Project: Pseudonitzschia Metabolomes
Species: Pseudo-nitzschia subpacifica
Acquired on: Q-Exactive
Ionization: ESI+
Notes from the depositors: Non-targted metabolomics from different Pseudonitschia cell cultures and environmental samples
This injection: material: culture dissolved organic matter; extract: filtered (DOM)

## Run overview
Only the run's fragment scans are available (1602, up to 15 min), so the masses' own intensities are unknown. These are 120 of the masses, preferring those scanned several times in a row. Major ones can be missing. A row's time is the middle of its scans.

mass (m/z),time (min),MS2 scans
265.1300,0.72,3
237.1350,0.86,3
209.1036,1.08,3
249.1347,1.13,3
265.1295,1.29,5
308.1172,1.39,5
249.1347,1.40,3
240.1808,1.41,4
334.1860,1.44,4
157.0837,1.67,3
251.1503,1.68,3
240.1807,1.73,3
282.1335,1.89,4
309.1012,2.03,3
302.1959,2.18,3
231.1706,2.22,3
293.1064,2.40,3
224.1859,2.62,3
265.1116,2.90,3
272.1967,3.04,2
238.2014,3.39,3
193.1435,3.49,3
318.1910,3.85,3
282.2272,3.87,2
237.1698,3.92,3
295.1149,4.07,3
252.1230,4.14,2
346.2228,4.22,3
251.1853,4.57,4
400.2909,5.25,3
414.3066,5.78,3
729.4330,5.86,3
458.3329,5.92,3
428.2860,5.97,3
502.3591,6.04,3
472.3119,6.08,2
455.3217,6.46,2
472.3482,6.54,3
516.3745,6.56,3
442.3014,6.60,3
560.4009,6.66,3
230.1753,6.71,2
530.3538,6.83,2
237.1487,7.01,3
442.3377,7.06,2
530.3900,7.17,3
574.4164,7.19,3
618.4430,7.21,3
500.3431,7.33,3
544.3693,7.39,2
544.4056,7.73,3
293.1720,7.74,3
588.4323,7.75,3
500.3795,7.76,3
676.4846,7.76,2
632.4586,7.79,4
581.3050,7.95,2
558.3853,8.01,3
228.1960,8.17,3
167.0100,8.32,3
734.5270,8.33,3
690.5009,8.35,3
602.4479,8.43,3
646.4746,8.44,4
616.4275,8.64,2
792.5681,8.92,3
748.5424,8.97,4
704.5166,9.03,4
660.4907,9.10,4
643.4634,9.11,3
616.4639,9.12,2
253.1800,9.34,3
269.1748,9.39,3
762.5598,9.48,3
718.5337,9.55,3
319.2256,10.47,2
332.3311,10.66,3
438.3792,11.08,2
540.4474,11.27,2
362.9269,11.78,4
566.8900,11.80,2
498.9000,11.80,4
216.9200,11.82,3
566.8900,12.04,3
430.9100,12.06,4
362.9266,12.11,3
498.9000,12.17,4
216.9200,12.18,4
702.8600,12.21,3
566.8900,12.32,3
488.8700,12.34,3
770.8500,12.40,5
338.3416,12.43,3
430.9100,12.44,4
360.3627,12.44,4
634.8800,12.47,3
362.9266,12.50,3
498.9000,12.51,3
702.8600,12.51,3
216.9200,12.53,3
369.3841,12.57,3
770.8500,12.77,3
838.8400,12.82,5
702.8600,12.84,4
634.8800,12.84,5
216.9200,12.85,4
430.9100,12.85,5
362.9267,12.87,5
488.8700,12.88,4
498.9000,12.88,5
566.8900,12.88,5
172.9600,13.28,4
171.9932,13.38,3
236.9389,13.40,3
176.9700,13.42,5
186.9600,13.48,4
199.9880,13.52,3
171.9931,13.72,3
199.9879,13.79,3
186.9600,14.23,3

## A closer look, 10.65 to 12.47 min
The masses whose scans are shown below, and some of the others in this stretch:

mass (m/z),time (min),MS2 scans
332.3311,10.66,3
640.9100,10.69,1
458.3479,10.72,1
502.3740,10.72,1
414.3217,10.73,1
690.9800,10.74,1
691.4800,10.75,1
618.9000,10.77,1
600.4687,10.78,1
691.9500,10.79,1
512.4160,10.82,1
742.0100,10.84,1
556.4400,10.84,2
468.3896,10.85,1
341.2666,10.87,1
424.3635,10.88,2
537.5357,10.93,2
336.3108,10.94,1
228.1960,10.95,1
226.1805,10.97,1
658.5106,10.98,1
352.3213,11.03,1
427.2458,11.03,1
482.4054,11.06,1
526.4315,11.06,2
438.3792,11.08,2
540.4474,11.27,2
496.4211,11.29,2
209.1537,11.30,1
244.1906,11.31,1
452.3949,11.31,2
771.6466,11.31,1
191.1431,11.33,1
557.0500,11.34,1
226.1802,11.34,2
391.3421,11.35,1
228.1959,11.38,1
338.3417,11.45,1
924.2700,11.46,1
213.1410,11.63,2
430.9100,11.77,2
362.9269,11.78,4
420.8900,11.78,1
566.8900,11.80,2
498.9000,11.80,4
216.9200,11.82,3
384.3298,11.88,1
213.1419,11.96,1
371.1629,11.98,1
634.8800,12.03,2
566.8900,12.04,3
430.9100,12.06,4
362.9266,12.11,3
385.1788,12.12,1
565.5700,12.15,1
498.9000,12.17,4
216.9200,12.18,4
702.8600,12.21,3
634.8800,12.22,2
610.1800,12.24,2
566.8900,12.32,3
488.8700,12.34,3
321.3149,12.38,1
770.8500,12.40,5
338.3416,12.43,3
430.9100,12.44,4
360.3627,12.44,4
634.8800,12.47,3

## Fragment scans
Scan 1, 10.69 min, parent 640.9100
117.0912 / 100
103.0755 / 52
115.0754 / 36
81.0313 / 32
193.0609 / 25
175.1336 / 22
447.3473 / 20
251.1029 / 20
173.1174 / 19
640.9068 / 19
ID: Fragments with one fitting formula: 173.1174 C9H17O3+, 117.0912 C6H13O2+, 115.0754 C6H11O2+, 103.0755 C5H11O2+.

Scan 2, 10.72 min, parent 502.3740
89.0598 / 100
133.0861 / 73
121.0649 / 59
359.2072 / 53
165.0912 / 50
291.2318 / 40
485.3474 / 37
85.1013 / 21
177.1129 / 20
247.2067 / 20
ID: Losses from the precursor: NH3 to 485.3474. Likely formula C27H48O7 ([M+NH4]+, ion C27H52NO7+). Estimated probability 1.00. Class: Benzene and substituted derivatives.
Structure candidates for C27H48O7 [M+NH4]+, most likely first: CCCCCCC(C)(C)c1ccc(OCCOCCOCCOCCOCCOCCO)cc1 21%; CCCCCCCCCc1ccc(OCCOCCOCCOCCOCCOCCO)cc1 14%; none of these 65%

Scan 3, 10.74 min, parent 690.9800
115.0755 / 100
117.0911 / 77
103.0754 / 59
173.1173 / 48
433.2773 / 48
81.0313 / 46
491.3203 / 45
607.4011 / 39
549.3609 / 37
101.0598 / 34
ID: Fragments with one fitting formula: 173.1173 C9H17O3+, 117.0911 C6H13O2+, 115.0755 C6H11O2+, 103.0754 C5H11O2+, 101.0598 C5H9O2+.

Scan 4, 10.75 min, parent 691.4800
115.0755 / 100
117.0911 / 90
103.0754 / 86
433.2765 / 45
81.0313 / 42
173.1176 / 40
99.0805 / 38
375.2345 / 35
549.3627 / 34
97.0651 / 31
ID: Fragments with one fitting formula: 173.1176 C9H17O3+, 117.0911 C6H13O2+, 115.0755 C6H11O2+, 103.0754 C5H11O2+, 99.0805 C6H11O+.

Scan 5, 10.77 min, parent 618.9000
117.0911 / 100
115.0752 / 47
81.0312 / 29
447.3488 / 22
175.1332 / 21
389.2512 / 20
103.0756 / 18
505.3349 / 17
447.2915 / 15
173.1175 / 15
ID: Fragments with one fitting formula: 173.1175 C9H17O3+, 117.0911 C6H13O2+, 115.0752 C6H11O2+, 103.0756 C5H11O2+.

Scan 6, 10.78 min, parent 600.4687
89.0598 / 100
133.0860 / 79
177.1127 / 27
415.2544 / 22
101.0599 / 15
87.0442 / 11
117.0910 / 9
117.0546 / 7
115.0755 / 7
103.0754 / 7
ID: Peaks explained: 415.2544 C18H39O10+, 177.1127 C8H17O4+, 133.0860 C6H13O3+, 101.0599 C5H9O2+, 89.0598 C4H9O2+, 87.0442 C4H7O2+. [M+NH4]+ of C30H62O10; probably Polidocanol, CCCCCCCCCCCCOCCOCCOCCOCCOCCOCCOCCOCCOCCO or a near isomer. Estimated probability 0.85. Class: Organooxygen compounds.

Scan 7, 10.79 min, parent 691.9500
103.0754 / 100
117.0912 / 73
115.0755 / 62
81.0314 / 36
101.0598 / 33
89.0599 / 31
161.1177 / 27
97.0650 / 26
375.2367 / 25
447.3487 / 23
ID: Fragments with one fitting formula: 117.0912 C6H13O2+, 115.0755 C6H11O2+, 103.0754 C5H11O2+, 101.0598 C5H9O2+, 89.0599 C4H9O2+.

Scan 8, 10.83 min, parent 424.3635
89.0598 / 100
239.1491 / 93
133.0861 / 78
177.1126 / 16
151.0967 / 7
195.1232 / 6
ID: Fragments: 239.1491 C10H23O6+, 195.1232 C8H19O5+, 151.0967 C6H15O4+. [M+NH4]+ of C22H46O6; probably Laureth-5, CCCCCCCCCCCCOCCOCCOCCOCCOCCO or a near isomer. Estimated probability 0.78. Class: Organooxygen compounds.
Structure candidates for C22H46O6 [M+NH4]+, most likely first: Laureth-5, CCCCCCCCCCCCOCCOCCOCCOCCOCCO 49%; CCCCCCCCCCC(C)OCCOCCOCCOCCOCCO 17%; CCCCCCCCCC(CC)OCCOCCOCCOCCOCCO 9%; CCCCCCCC(CCCC)OCCOCCOCCOCCOCCO 4%; none of these 21%

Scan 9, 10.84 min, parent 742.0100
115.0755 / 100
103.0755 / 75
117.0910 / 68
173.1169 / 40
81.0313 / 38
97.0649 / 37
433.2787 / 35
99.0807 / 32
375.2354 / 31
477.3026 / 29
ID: Fragments with one fitting formula: 117.0910 C6H13O2+, 115.0755 C6H11O2+, 103.0755 C5H11O2+, 99.0807 C6H11O+, 97.0649 C6H9O+.

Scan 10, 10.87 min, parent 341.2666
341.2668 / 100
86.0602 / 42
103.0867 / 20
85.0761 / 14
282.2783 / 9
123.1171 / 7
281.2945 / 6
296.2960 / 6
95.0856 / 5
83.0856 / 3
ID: The ion is C18H38NaO4+. Another ion of the same compound would help confirm this.

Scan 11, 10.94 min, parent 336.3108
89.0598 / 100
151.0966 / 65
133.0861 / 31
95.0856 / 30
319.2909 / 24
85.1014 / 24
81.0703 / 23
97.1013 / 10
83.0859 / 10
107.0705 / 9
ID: Fragment formulas: 151.0966 C6H15O4+, 95.0856 C7H11+, 85.1014 C6H13+. [M+NH4]+ of C18H38O4; probably Triethylene Glycol Monododecyl Ether, CCCCCCCCCCCCOCCOCCOCCO or a near isomer. Estimated probability 0.77.

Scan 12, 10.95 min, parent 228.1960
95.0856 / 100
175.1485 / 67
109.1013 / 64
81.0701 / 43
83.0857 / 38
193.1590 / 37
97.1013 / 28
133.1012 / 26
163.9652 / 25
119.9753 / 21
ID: Fragments: 193.1590 C13H21O+, 175.1485 C13H19+, 109.1013 C8H13+, 95.0856 C7H11+, 83.0857 C6H11+, 81.0701 C6H9+. The ion is C13H26NO2+. Estimated probability 1.00. Class: Fatty Acyls.

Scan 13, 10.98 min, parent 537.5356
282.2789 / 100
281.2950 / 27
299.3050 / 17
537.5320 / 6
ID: Fragment formulas: 299.3050 C18H39N2O+, 282.2789 C18H36NO+, 281.2950 C18H37N2+. Likely formula C34H68N2O2 ([M+H]+, ion C34H69N2O2+). Estimated probability 0.99. Class: Fatty Acyls.
Structure candidates for C34H68N2O2 [M+H]+, most likely first: N-[2-(hexadecanoylamino)ethyl]hexadecanamide, CCCCCCCCCCCCCCCC(=O)NCCNC(=O)CCCCCCCCCCCCCCC 52%; 2-hexyl-N-[2-(2-hexyldecanoylamino)ethyl]decanamide, CCCCCCCCC(CCCCCC)C(=O)NCCNC(=O)C(CCCCCC)CCCCCCCC 4%; none of these 44%

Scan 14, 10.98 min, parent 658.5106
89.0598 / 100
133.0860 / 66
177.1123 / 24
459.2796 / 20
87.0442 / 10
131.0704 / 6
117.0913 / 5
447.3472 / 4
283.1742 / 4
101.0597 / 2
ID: Likely formula C33H68O11 ([M+NH4]+, ion C33H72NO11+). Estimated probability 0.78. Class: Organooxygen compounds.
Structure candidates for C33H68O11 [M+NH4]+, most likely first: C13-Alcohol-10-ethoxylate, CCCCCCCCCCCCCOCCOCCOCCOCCOCCOCCOCCOCCOCCOCCO 23%; CCCCCCCCCCCC(C)OCCOCCOCCOCCOCCOCCOCCOCCOCCOCCO 20%; CC(C)CCCCCCCCCCOCCOCCOCCOCCOCCOCCOCCOCCOCCOCCO 5%; none of these 52%

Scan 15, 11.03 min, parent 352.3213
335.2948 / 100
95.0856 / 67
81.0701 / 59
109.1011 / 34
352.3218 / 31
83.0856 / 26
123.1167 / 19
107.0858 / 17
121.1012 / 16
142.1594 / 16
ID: Losses from the precursor: NH3 to 335.2948. Tentatively the lipid FA 22:3 (C22H38O2, [M+NH4]+). Estimated probability 0.54.

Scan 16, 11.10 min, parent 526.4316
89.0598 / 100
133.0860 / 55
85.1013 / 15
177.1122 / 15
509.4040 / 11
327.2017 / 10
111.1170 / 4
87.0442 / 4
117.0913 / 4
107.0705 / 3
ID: Likely formula C27H56O8 ([M+NH4]+, ion C27H60NO8+). Estimated probability 0.96. Class: Organooxygen compounds.
Structure candidates for C27H56O8 [M+NH4]+, most likely first: CCCCCCCCCCCCCOCCOCCOCCOCCOCCOCCOCCO 19%; CCCCCCCCCCCC(C)OCCOCCOCCOCCOCCOCCOCCO (in silico) 10%; none of these 71%

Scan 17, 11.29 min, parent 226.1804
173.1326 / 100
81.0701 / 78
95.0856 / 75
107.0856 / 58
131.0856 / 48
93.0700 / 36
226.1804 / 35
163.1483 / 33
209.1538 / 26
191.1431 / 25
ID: Peaks explained: 173.1326 C13H17+, 81.0701 C6H9+. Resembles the [M+H-H2O]+ spectrum of Brassylic acid (O=C(O)CCCCCCCCCCCC(=O)O, m/z 227.1642); the precursor differs by +HN -O. That gives C13H24NO2+. Suggests O replaced by NH (such as acid to amide). The scaffold is a hypothesis.

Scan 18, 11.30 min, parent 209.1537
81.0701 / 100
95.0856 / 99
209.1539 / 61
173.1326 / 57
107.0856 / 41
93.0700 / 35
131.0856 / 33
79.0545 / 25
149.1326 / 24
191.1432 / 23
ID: The ion is C13H21O2+. Estimated probability 1.00.

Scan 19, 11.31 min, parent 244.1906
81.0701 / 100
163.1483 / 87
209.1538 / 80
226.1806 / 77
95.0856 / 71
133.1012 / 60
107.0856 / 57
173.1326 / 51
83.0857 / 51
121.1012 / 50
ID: The ion is C13H26NO3+. Estimated probability 1.00.

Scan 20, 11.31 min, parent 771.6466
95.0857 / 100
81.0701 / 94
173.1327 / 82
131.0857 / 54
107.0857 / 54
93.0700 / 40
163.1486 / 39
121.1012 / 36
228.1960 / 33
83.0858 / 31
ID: Tentative composition C44H87N2O8+. Another ion of the same compound would help confirm this. Estimated probability 0.59.

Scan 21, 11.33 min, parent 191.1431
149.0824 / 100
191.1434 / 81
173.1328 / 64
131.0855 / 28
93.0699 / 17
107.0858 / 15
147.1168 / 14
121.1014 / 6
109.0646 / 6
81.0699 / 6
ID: Losses from the precursor: H2O to 173.1328. The ion is C13H19O+. Estimated probability 0.98.

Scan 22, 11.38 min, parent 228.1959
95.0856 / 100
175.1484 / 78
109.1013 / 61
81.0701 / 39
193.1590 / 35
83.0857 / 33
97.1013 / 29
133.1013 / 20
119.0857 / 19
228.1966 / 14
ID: The ion is C13H26NO2+. Estimated probability 1.00. Class: Fatty Acyls.

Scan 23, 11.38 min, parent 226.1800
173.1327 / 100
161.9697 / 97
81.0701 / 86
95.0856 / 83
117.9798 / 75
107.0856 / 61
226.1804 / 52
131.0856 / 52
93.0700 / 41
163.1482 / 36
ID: Likely formula C13H23NO2 ([M+H]+, ion C13H24NO2+). Estimated probability 0.74.

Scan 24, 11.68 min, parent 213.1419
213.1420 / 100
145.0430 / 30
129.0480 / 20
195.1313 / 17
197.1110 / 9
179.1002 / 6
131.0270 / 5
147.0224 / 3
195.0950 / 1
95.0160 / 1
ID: Tentative composition C11H21N2S+. Another ion of the same compound would help confirm this.

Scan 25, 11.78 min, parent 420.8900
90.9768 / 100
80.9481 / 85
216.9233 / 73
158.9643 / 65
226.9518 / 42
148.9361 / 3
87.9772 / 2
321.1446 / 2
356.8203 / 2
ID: Likely inorganic or metal-containing ion. Estimated probability 0.80.

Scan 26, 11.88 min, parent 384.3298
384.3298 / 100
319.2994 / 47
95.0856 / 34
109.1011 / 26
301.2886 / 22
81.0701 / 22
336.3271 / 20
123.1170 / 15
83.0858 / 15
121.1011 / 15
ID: Losses from the precursor: CH4S to 336.3271. Fragment formulas: 319.2994 C22H39O+, 301.2886 C22H37+, 109.1011 C8H13+, 95.0856 C7H11+. Likely formula C23H45NOS ([M+H]+, ion C23H46NOS+). Estimated probability 0.82.

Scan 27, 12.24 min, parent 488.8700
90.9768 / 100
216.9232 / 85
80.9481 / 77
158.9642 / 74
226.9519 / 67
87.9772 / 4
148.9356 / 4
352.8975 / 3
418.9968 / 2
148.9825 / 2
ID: Likely inorganic or metal-containing ion. Estimated probability 0.80.

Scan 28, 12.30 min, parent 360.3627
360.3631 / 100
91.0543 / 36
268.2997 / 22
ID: Peaks explained: 268.2997 C18H38N+, 91.0543 C7H7+. Cetalkonium, CCCCCCCCCCCCCCCC[N+](C)(C)Cc1ccccc1 or a close isomer (C25H46N, [M]+). Estimated probability 0.97. Class: Benzene and substituted derivatives.

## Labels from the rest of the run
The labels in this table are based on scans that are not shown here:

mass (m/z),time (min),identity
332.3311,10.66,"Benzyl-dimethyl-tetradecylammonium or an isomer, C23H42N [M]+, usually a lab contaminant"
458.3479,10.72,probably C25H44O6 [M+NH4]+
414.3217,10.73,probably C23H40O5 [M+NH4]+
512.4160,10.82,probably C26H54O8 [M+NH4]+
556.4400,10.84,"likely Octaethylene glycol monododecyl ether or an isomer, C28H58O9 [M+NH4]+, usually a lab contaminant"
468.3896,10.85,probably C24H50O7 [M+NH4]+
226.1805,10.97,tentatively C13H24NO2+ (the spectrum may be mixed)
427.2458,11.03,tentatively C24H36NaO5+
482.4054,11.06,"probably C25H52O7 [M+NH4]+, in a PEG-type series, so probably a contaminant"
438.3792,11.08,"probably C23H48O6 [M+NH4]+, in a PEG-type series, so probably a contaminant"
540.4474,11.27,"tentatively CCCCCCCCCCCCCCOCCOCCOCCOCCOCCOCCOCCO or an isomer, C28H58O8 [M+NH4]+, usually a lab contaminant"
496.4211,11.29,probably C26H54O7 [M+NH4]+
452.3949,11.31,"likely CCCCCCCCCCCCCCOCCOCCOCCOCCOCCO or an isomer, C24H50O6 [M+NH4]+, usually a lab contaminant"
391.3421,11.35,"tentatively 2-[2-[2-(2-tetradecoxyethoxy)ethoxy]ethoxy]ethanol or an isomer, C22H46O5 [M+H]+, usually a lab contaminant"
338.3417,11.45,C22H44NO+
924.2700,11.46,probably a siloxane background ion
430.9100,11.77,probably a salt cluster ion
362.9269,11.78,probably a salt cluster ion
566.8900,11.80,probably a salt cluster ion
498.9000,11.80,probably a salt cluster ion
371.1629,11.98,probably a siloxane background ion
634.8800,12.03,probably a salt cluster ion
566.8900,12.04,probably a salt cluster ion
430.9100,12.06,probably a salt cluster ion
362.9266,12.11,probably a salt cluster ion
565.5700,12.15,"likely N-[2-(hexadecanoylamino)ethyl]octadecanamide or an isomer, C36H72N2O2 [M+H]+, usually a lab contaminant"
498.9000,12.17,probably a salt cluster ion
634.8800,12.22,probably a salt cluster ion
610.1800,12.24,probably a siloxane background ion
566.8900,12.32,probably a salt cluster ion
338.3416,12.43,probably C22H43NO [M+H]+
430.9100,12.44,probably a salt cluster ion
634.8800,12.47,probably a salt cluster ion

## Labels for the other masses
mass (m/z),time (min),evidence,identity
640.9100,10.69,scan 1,no label
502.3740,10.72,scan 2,probably C27H48O7 [M+NH4]+
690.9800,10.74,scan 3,no label
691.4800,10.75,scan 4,no label
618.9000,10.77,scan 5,no label
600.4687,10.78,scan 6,"likely Polidocanol or an isomer, C30H62O10 [M+NH4]+, usually a lab contaminant"
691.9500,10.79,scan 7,no label
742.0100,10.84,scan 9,no label
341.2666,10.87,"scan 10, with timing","probably [M+Na]+ of the molecule that gives 336.3108 (likely Triethylene Glycol Monododecyl Ether or an isomer), usually a lab contaminant"
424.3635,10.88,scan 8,"likely Laureth-5 or an isomer, C22H46O6 [M+NH4]+, usually a lab contaminant"
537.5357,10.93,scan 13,probably C34H68N2O2 [M+H]+
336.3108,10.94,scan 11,"likely Triethylene Glycol Monododecyl Ether or an isomer, C18H38O4 [M+NH4]+, usually a lab contaminant"
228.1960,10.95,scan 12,C13H26NO2+
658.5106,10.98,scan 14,probably C33H68O11 [M+NH4]+
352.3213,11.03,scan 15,"tentatively FA 22:3, C22H38O2 [M+NH4]+"
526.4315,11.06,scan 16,"probably C27H56O8 [M+NH4]+, in a PEG-type series, so probably a contaminant"
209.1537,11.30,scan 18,C13H21O2+
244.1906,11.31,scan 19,C13H26NO3+
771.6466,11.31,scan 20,tentatively C44H87N2O8+
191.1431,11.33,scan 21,C13H19O+
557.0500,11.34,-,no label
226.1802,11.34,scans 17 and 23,probably C13H23NO2 [M+H]+
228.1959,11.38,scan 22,C13H26NO2+
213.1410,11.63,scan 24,tentatively C11H21N2S+
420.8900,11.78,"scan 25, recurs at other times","probably an inorganic or metal-containing ion (perhaps background, or a peak's tail)"
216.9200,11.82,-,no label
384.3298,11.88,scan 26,probably C23H45NOS [M+H]+
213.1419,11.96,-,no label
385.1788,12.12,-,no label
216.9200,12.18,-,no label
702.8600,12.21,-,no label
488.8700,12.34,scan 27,probably an inorganic or metal-containing ion
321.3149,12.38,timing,probably [M+H-NH3]+ of the molecule that gives 338.3416 (C22H43NO)
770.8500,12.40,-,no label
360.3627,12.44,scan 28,"Cetalkonium or an isomer, C25H46N [M]+, usually a lab contaminant"

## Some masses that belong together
- At 10.94 min, 2 masses probably come from one molecule, likely Triethylene Glycol Monododecyl Ether or an isomer (C18H38O4), usually a lab contaminant: 336.3108 [M+NH4]+ and 341.2666 [M+Na]+.
- At 12.43 min, 2 masses probably come from one molecule, C22H43NO: 338.3416 [M+H]+ and 321.3149 [M+H-NH3]+.